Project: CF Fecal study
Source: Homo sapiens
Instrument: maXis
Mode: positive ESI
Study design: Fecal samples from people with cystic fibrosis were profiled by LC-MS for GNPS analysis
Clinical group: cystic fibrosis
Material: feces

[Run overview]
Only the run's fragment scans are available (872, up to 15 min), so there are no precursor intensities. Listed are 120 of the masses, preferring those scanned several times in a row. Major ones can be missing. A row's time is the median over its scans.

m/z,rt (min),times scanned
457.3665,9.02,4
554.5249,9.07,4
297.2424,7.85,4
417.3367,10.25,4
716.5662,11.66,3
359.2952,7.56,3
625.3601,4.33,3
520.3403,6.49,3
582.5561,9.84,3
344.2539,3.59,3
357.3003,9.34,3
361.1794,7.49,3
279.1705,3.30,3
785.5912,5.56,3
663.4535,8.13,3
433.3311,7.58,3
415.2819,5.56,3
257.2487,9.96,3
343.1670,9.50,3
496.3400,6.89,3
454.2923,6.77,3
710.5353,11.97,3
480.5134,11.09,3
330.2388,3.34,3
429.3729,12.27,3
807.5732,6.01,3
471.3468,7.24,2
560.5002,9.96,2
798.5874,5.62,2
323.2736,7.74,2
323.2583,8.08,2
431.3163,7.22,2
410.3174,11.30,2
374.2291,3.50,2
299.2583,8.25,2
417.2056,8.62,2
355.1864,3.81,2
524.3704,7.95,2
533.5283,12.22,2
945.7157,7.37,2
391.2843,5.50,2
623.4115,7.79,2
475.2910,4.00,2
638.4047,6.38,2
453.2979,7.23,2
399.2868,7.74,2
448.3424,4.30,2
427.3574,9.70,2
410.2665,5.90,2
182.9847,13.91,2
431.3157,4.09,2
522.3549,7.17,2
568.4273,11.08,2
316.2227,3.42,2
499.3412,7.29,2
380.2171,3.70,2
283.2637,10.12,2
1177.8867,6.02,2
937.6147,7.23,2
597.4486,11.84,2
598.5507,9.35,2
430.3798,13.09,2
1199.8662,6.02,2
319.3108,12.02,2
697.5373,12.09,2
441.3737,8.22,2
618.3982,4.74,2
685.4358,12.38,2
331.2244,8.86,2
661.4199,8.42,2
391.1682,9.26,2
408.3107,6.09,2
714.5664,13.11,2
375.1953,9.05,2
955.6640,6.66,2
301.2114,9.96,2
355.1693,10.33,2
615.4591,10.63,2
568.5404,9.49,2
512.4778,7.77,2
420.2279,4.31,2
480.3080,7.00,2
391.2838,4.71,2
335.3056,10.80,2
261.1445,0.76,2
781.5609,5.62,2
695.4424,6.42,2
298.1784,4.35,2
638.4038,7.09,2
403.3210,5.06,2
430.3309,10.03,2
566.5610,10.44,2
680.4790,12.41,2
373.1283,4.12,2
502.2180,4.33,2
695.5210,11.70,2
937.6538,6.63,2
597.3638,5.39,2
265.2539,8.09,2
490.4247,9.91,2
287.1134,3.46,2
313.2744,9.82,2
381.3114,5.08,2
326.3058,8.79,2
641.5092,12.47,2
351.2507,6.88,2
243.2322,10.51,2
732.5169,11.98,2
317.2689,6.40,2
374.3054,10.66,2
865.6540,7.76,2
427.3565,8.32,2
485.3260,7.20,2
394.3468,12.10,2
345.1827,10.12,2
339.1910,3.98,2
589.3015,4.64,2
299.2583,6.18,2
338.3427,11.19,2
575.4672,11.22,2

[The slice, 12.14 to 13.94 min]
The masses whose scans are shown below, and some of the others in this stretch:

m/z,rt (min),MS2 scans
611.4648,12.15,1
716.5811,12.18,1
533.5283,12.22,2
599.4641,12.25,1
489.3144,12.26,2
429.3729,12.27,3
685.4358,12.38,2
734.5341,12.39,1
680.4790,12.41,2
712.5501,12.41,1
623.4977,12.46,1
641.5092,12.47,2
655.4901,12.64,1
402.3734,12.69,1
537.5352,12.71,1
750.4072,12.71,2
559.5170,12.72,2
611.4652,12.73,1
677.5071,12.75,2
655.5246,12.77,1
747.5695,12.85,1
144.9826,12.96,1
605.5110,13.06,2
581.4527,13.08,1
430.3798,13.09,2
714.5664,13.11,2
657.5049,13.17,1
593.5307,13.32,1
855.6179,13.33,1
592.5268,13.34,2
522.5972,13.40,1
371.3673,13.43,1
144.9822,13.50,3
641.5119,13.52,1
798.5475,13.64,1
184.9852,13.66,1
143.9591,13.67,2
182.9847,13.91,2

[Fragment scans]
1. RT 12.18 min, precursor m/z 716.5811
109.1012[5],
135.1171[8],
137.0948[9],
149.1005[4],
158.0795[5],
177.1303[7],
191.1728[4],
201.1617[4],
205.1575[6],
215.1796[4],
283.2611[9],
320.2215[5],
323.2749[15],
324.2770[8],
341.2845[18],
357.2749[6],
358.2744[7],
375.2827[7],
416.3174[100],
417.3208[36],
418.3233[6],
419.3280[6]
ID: Ion C44H78NO6+, likely [M+H]+ of C44H77NO6; structure open. Confidence 0.87. Likely class: Steroids and steroid derivatives.
Candidates for C44H77NO6 [M+H]+, with the chance of each:
CCCCCCC(O)CCCCCCCCCCC(=O)OC1CCC2(C)C(CCC3C2CCC2(C)C(C(C)CCC(=O)NCC(=O)O)CCC32)C1 (in silico), p=0.17
other, p=0.83
Peak assignments:
109.1012 C8H13+
135.1171 C10H15+
205.1575 C14H21O+
215.1796 C16H23+
320.2215 C19H30NO3+
323.2749 C24H35+
341.2845 C24H37O+
358.2744 C23H36NO2+
416.3174 C26H42NO3+

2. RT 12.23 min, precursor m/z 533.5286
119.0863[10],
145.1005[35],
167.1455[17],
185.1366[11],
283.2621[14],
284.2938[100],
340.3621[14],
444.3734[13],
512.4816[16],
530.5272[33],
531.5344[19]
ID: Low-mass fragments fit 145.1005 C11H13+, 119.0863 C9H11+.

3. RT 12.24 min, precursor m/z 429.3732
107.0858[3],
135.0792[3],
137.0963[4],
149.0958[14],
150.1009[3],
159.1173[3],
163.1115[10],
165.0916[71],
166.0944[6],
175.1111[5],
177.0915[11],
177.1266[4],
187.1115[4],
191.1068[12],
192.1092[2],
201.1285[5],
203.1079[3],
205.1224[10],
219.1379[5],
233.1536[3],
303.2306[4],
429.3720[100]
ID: Ion formula C29H49O2+; adduct and structure open. Confidence 0.99. Likely class: Prenol lipids.
Candidates, with the chance of each:
Cc1c(C)c2c(c(C)c1O)C=CC(C)(CCCC(C)CCCC(C)CCCC(C)C)O2 as [M+H]+, p=0.12
Tocopherylquinone, CC1=C(C)C(=O)C(CCC(C)(O)CCCC(C)CCCC(C)CCCC(C)C)=C(C)C1=O as [M+H-H2O]+, p=0.09
Cc1c(C)c2c(c(C)c1O)CCC(C)(CCCC(C)CCCC(C)CCCC(C)(C)O)O2 as [M+H-H2O]+, p=0.04
13-hydroxy-alpha-tocopherol, Cc1c(C)c2c(c(C)c1O)CCC(C)(CCCC(C)CCCC(C)CCCC(C)CO)O2 as [M+H-H2O]+, p=0.03
other, p=0.72
Peak assignments:
137.0963 C9H13O+
149.0958 C10H13O+
163.1115 C11H15O+
165.0916 C10H13O2+
175.1111 C12H15O+
177.0915 C11H13O2+
177.1266 C12H17O+
187.1115 C13H15O+
191.1068 C12H15O2+
201.1285 C14H17O+
205.1224 C13H17O2+
219.1379 C14H19O2+
233.1536 C15H21O2+
303.2306 C20H31O2+
429.3720 C29H49O2+ (precursor)

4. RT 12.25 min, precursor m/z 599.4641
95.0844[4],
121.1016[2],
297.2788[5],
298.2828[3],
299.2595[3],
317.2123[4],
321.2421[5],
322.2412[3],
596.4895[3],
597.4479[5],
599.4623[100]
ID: Tentative composition C36H64NaO5+. This scan alone may not settle the call. Confidence 0.72.
Peak assignments:
121.1016 C9H13+
297.2788 C19H37O2+
299.2595 C18H35O3+
317.2123 C20H29O3+
321.2421 C20H33O3+
599.4623 C36H64NaO5+ (precursor)

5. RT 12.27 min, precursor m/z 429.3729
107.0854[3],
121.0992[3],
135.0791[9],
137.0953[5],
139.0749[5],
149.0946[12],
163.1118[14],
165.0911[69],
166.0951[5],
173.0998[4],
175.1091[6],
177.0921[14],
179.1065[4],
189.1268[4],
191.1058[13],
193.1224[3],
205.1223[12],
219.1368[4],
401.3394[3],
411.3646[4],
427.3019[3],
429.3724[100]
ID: Ion formula C29H49O2+; adduct and structure open. Confidence 0.98. Likely class: Prenol lipids.
Peak assignments:
107.0854 C8H11+
137.0953 C9H13O+
139.0749 C8H11O2+
163.1118 C11H15O+
165.0911 C10H13O2+
179.1065 C11H15O2+
189.1268 C13H17O+
191.1058 C12H15O2+
193.1224 C12H17O2+
205.1223 C13H17O2+
219.1368 C14H19O2+
401.3394 C27H45O2+
429.3724 C29H49O2+ (precursor)

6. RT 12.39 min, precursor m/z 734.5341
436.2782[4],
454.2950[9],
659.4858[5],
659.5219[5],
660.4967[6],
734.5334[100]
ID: Tentative composition C44H73NNaO6+. Confidence 0.52.
Candidates for C44H73NO6 [M+Na]+, with the chance of each:
CCCCCC=CCC=CCCCCCCCC(=O)OC1CCC2(C)C(CCC3C2CC(O)C2(C)C(C(C)CCC(=O)NCC(=O)O)CCC32)C1, p=0.33
other, p=0.67
Peak assignments:
659.4858 C41H66NNaO4+•
734.5334 C44H73NNaO6+ (precursor)

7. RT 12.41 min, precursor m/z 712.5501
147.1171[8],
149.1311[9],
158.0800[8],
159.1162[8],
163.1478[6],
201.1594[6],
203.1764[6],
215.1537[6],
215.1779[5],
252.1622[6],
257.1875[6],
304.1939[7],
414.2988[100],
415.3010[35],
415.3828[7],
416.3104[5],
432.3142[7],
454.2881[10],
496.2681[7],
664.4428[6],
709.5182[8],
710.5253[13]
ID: [M+H]+ of C44H73NO6; a weak lead is CCCCCC=CCC=CCCCCCCCC(=O)OC1CCC2(C)C(CCC3C2CC(O)C2(C)C(C(C)CCC(=O)NCC(=O)O)CCC32)C1 or something close to it. Confidence 0.54. Likely class: Steroids and steroid derivatives. This scan alone may not settle the call.
Peak assignments:
147.1171 C11H15+
159.1162 C12H15+
163.1478 C12H19+
414.2988 C26H40NO3+

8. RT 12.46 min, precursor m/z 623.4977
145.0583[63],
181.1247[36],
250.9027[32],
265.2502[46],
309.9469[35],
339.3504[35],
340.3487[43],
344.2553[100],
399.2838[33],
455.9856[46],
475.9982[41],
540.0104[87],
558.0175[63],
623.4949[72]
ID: Tentative composition C36H67N2O6+. This ion alone may not settle the call.

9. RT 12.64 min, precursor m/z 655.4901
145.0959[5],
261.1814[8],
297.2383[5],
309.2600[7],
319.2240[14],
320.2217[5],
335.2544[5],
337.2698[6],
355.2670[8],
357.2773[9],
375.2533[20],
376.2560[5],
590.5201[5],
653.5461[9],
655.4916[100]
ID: Tentative composition C39H68NaO6+. Confidence 0.54.
Peak assignments:
261.1814 C15H26NaO2+
297.2383 C16H34NaO3+
319.2240 C18H32NaO3+
335.2544 C19H36NaO3+
337.2698 C19H38NaO3+
375.2533 C23H35O4+
655.4916 C39H68NaO6+ (precursor)

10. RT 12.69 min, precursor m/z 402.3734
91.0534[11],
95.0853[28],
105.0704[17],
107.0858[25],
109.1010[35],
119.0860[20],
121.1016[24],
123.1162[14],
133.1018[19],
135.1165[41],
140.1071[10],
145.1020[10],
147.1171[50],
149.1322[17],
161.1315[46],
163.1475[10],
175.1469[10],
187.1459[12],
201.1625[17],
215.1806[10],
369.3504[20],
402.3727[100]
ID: Ion C27H48NO+, likely [M+H]+ of C27H47NO; structure open. Confidence 0.80. Likely class: Steroids and steroid derivatives.
Candidates for C27H47NO [M+H]+, with the chance of each:
CC(C)CCCC(C)C1CCC2C3CC=C4CC(NO)CCC4(C)C3CCC12C, p=0.28
CNC(C)CCCC(C)C1CCC2C3CC=C4CC(O)CCC4(C)C3CCC12C, p=0.06
CC(C)CCCC(C)C1CCC2C3CC=C4CC(ON)CCC4(C)C3CCC12C, p=0.05
CC(C)CCCC(C)C1CCC2C3CC(=NO)C4CCCCC4(C)C3CCC12C, p=0.04
other, p=0.57
Peak assignments:
91.0534 C7H7+
95.0853 C7H11+
105.0704 C8H9+
107.0858 C8H11+
109.1010 C8H13+
119.0860 C9H11+
121.1016 C9H13+
123.1162 C9H15+
133.1018 C10H13+
135.1165 C10H15+
140.1071 C8H14NO+
145.1020 C11H13+
147.1171 C11H15+
149.1322 C11H17+
161.1315 C12H17+
163.1475 C12H19+
175.1469 C13H19+
201.1625 C15H21+
215.1806 C16H23+
402.3727 C27H48NO+ (precursor)

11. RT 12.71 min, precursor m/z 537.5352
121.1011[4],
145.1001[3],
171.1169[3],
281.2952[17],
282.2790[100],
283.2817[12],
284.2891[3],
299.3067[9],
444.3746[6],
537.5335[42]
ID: [M+H]+ of C34H68N2O2; a weak lead is N-[2-(hexadecanoylamino)ethyl]hexadecanamide, CCCCCCCCCCCCCCCC(=O)NCCNC(=O)CCCCCCCCCCCCCCC or something close to it. Confidence 0.67. Likely class: Fatty Acyls.
Peak assignments:
121.1011 C9H13+
281.2952 C18H37N2+
282.2790 C18H36NO+
299.3067 C18H39N2O+
537.5335 C34H69N2O2+ (precursor)

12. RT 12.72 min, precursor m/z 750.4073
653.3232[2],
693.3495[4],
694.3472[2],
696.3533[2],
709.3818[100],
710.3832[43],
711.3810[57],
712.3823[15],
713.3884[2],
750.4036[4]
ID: Formula candidates: C39H60NO13+ 0.10.

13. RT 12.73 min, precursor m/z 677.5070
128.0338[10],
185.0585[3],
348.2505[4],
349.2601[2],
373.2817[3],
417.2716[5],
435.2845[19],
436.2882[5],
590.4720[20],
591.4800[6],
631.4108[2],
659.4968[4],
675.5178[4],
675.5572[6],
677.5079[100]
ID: Ion C37H70N2NaO7+, likely [M+Na]+ of C37H70N2O7; structure open. Confidence 0.96. Likely class: Carboxylic acids and derivatives.
Candidates for C37H70N2O7 [M+Na]+, with the chance of each:
CC(C)CCCCCCCCCCCC(=O)OC(CCCCCCCCCCCC(C)C)CC(=O)NCC(=O)NC(CO)C(=O)O, p=0.48
NAGlySer 15:0/17:0, CCCCCCCCCCCCCCC(=O)OC(CCCCCCCC)CCCCCCCC(=O)NCC(=O)NC(CO)C(=O)O, p=0.07
CCCC(C)CCCCCCCCCC(CC(=O)NCC(=O)NC(CO)C(=O)O)OC(=O)CCCCCCCCCCCC(C)C, p=0.05
other, p=0.40
Peak assignments:
128.0338 C5H6NO3+
185.0585 C12H9O2+
348.2505 C19H35NNaO3+
373.2817 C21H38N2NaO2+
417.2716 C22H38N2NaO4+
435.2845 C22H40N2NaO5+
590.4720 C34H65NNaO5+
659.4968 C37H68N2NaO6+
677.5079 C37H70N2NaO7+ (precursor)

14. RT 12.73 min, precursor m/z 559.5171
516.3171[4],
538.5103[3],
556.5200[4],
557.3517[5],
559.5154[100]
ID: Appears at about the same time as scan 11, and the two masses fit one molecule, C34H68N2O2, as [M+H]+ there and [M+Na]+ here. The ion is then C34H68N2NaO2+.

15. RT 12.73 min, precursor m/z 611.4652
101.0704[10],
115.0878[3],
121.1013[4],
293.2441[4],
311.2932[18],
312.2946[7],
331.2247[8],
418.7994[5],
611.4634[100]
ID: Low-mass fragments fit 121.1013 C9H13+, 101.0704 C4H9N2O+.

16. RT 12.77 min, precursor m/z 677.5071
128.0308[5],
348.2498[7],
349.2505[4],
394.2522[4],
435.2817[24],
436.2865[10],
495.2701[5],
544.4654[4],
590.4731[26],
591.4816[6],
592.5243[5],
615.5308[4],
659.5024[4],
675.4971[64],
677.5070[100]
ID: Ion formula C37H70N2NaO7+; adduct and structure open. This scan alone may not settle the call.

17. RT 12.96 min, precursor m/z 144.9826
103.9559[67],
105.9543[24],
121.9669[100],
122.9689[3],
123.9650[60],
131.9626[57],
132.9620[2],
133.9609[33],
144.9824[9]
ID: Reads as inorganic or metal-containing ion. Confidence 0.80.

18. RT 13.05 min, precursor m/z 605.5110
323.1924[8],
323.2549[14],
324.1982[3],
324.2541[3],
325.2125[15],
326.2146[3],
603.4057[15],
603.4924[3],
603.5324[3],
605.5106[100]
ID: Ion formula C36H70NaO5+; adduct and structure open. This ion alone may not settle the call.

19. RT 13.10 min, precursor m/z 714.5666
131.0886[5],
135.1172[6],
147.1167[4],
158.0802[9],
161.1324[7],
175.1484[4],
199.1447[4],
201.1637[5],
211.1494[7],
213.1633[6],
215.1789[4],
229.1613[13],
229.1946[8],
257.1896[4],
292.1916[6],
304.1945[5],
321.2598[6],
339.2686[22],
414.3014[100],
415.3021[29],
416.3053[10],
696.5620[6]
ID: Ion C44H76NO6+, likely [M+H]+ of C44H75NO6; structure open. Confidence 0.90. Likely class: Steroids and steroid derivatives.
Candidates for C44H75NO6 [M+H]+, with the chance of each:
CCCCCCCCC=CCCCCCCCC(=O)OC1CCC2(C)C(CCC3C2CC(O)C2(C)C(C(C)CCC(=O)NCC(=O)O)CCC32)C1 (in silico), p=0.14
other, p=0.86
Peak assignments:
135.1172 C10H15+
147.1167 C11H15+
158.0802 C7H12NO3+
161.1324 C12H17+
201.1637 C15H21+
213.1633 C16H21+
215.1789 C16H23+
229.1946 C17H25+
257.1896 C18H25O+
292.1916 C17H26NO3+
339.2686 C24H35O+
414.3014 C26H40NO3+

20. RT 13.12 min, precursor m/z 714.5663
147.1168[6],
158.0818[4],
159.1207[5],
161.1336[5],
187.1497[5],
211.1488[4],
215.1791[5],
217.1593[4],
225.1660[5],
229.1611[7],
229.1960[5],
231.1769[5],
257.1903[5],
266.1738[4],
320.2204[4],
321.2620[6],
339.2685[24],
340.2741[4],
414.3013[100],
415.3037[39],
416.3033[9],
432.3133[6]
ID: Ion C44H76NO6+, likely [M+H]+ of C44H75NO6; structure open. Confidence 0.90. Likely class: Steroids and steroid derivatives.
Candidates for C44H75NO6 [M+H]+, with the chance of each:
CCCCCCCCC=CCCCCCCCC(=O)OC1CCC2(C)C(CCC3C2CC(O)C2(C)C(C(C)CCC(=O)NCC(=O)O)CCC32)C1 (in silico), p=0.14
other, p=0.86
Peak assignments:
147.1168 C11H15+
158.0818 C7H12NO3+
211.1488 C16H19+
215.1791 C16H23+
217.1593 C15H21O+
229.1960 C17H25+
257.1903 C18H25O+
320.2204 C19H30NO3+
321.2620 C17H37O5+
339.2685 C24H35O+
414.3013 C26H40NO3+
432.3133 C26H42NO4+

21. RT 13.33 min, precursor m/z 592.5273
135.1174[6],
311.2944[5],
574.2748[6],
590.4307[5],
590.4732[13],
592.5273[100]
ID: Ion formula C35H71NNaO4+; adduct and structure open. This ion alone may not settle the call.

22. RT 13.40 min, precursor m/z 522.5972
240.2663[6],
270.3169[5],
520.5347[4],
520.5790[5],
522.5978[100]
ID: Ion formula C36H76N+; adduct and structure open.

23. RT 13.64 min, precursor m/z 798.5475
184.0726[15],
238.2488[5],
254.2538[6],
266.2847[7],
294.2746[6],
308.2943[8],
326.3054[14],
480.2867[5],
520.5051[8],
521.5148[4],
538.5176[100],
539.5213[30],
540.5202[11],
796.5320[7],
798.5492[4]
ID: Ion C40H81NO12P+, likely [M+H]+ of C40H80NO12P; structure open. Confidence 0.95. Likely class: Sphingolipids.
Peak assignments:
184.0726 C5H15NO4P+
266.2847 C18H36N+
308.2943 C20H38NO+
326.3054 C20H40NO2+
520.5051 C34H66NO2+
538.5176 C34H68NO3+
798.5492 C40H81NO12P+ (precursor)

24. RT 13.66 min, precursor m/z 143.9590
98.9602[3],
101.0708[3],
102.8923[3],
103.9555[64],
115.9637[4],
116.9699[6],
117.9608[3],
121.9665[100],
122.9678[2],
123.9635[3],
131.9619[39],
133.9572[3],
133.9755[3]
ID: Reads as inorganic or metal-containing ion. Confidence 0.80.

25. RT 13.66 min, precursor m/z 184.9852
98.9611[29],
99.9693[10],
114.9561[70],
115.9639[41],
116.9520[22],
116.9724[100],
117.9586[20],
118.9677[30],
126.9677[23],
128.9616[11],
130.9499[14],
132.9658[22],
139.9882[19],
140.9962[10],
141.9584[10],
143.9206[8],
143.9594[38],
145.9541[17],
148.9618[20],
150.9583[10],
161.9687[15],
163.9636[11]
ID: Reads as inorganic or metal-containing ion. Confidence 0.80.

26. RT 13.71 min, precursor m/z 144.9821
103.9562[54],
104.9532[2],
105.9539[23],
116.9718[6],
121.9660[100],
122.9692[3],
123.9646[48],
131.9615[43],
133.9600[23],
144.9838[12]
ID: Reads as inorganic or metal-containing ion. Confidence 0.80.

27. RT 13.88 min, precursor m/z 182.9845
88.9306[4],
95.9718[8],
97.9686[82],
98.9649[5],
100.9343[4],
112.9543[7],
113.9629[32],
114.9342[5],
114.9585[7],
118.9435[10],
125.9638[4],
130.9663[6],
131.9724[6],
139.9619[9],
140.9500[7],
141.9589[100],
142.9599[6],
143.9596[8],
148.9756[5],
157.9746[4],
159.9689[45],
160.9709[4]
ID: Reads as inorganic or metal-containing ion. Confidence 0.80.

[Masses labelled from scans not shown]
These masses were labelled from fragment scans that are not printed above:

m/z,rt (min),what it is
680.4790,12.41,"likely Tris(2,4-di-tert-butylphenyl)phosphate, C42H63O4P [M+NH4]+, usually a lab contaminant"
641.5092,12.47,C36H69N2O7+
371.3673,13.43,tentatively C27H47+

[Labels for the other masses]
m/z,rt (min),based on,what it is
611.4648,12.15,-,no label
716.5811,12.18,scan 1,probably C44H77NO6 [M+H]+
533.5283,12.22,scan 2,no label
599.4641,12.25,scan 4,tentatively C36H64NaO5+
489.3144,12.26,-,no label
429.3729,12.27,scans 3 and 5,C29H49O2+
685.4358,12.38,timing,"probably [M+Na]+ of the molecule that gives 680.4790 (likely Tris(2,4-di-tert-butylphenyl)phosphate), usually a lab contaminant"
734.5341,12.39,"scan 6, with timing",probably [M+Na]+ of the molecule that gives 712.5501 (C44H73NO6)
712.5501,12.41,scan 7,"tentatively CCCCCC=CCC=CCCCCCCCC(=O)OC1CCC2(C)C(CCC3C2CC(O)C2(C)C(C(C)CCC(=O)NCC(=O)O)CCC32)C1 or an isomer, C44H73NO6 [M+H]+"
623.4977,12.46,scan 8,tentatively C36H67N2O6+
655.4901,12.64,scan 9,tentatively C39H68NaO6+
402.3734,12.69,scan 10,probably C27H47NO [M+H]+
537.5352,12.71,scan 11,"tentatively N-[2-(hexadecanoylamino)ethyl]hexadecanamide or an isomer, C34H68N2O2 [M+H]+, usually a lab contaminant"
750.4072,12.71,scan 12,no label
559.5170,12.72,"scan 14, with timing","probably [M+Na]+ of the molecule that gives 537.5352 (tentatively N-[2-(hexadecanoylamino)ethyl]hexadecanamide or an isomer), usually a lab contaminant"
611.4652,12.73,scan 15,no label
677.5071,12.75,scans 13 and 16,probably C37H70N2O7 [M+Na]+
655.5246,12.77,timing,probably [M+H]+ of the molecule that gives 677.5071 (C37H70N2O7)
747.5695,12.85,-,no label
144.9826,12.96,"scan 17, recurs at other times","probably an inorganic or metal-containing ion (perhaps background, or a peak's tail)"
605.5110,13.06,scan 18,probably C36H70NaO5+
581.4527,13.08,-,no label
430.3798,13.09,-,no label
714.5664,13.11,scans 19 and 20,probably C44H75NO6 [M+H]+
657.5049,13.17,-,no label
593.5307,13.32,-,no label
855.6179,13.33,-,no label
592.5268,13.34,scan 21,probably C35H71NNaO4+
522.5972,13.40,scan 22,probably C36H76N+
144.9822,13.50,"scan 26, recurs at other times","probably an inorganic or metal-containing ion (perhaps background, or a peak's tail)"
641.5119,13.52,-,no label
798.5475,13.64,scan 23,probably C40H80NO12P [M+H]+
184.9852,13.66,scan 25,probably an inorganic or metal-containing ion
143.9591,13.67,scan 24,probably an inorganic or metal-containing ion
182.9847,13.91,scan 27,probably an inorganic or metal-containing ion

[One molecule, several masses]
- At 12.41 min, 2 masses probably come from one molecule, likely Tris(2,4-di-tert-butylphenyl)phosphate (C42H63O4P), usually a lab contaminant: 680.4790 [M+NH4]+ and 685.4358 [M+Na]+.
- At 12.41 min, 2 masses probably come from one molecule, tentatively CCCCCC=CCC=CCCCCCCCC(=O)OC1CCC2(C)C(CCC3C2CC(O)C2(C)C(C(C)CCC(=O)NCC(=O)O)CCC32)C1 or an isomer (C44H73NO6): 712.5501 [M+H]+ and 734.5341 [M+Na]+.
- At 12.71 min, 2 masses probably come from one molecule, tentatively N-[2-(hexadecanoylamino)ethyl]hexadecanamide or an isomer (C34H68N2O2), usually a lab contaminant: 537.5352 [M+H]+ and 559.5170 [M+Na]+.
- At 12.75 min, 2 masses probably come from one molecule, C37H70N2O7: 677.5071 [M+Na]+ and 655.5246 [M+H]+.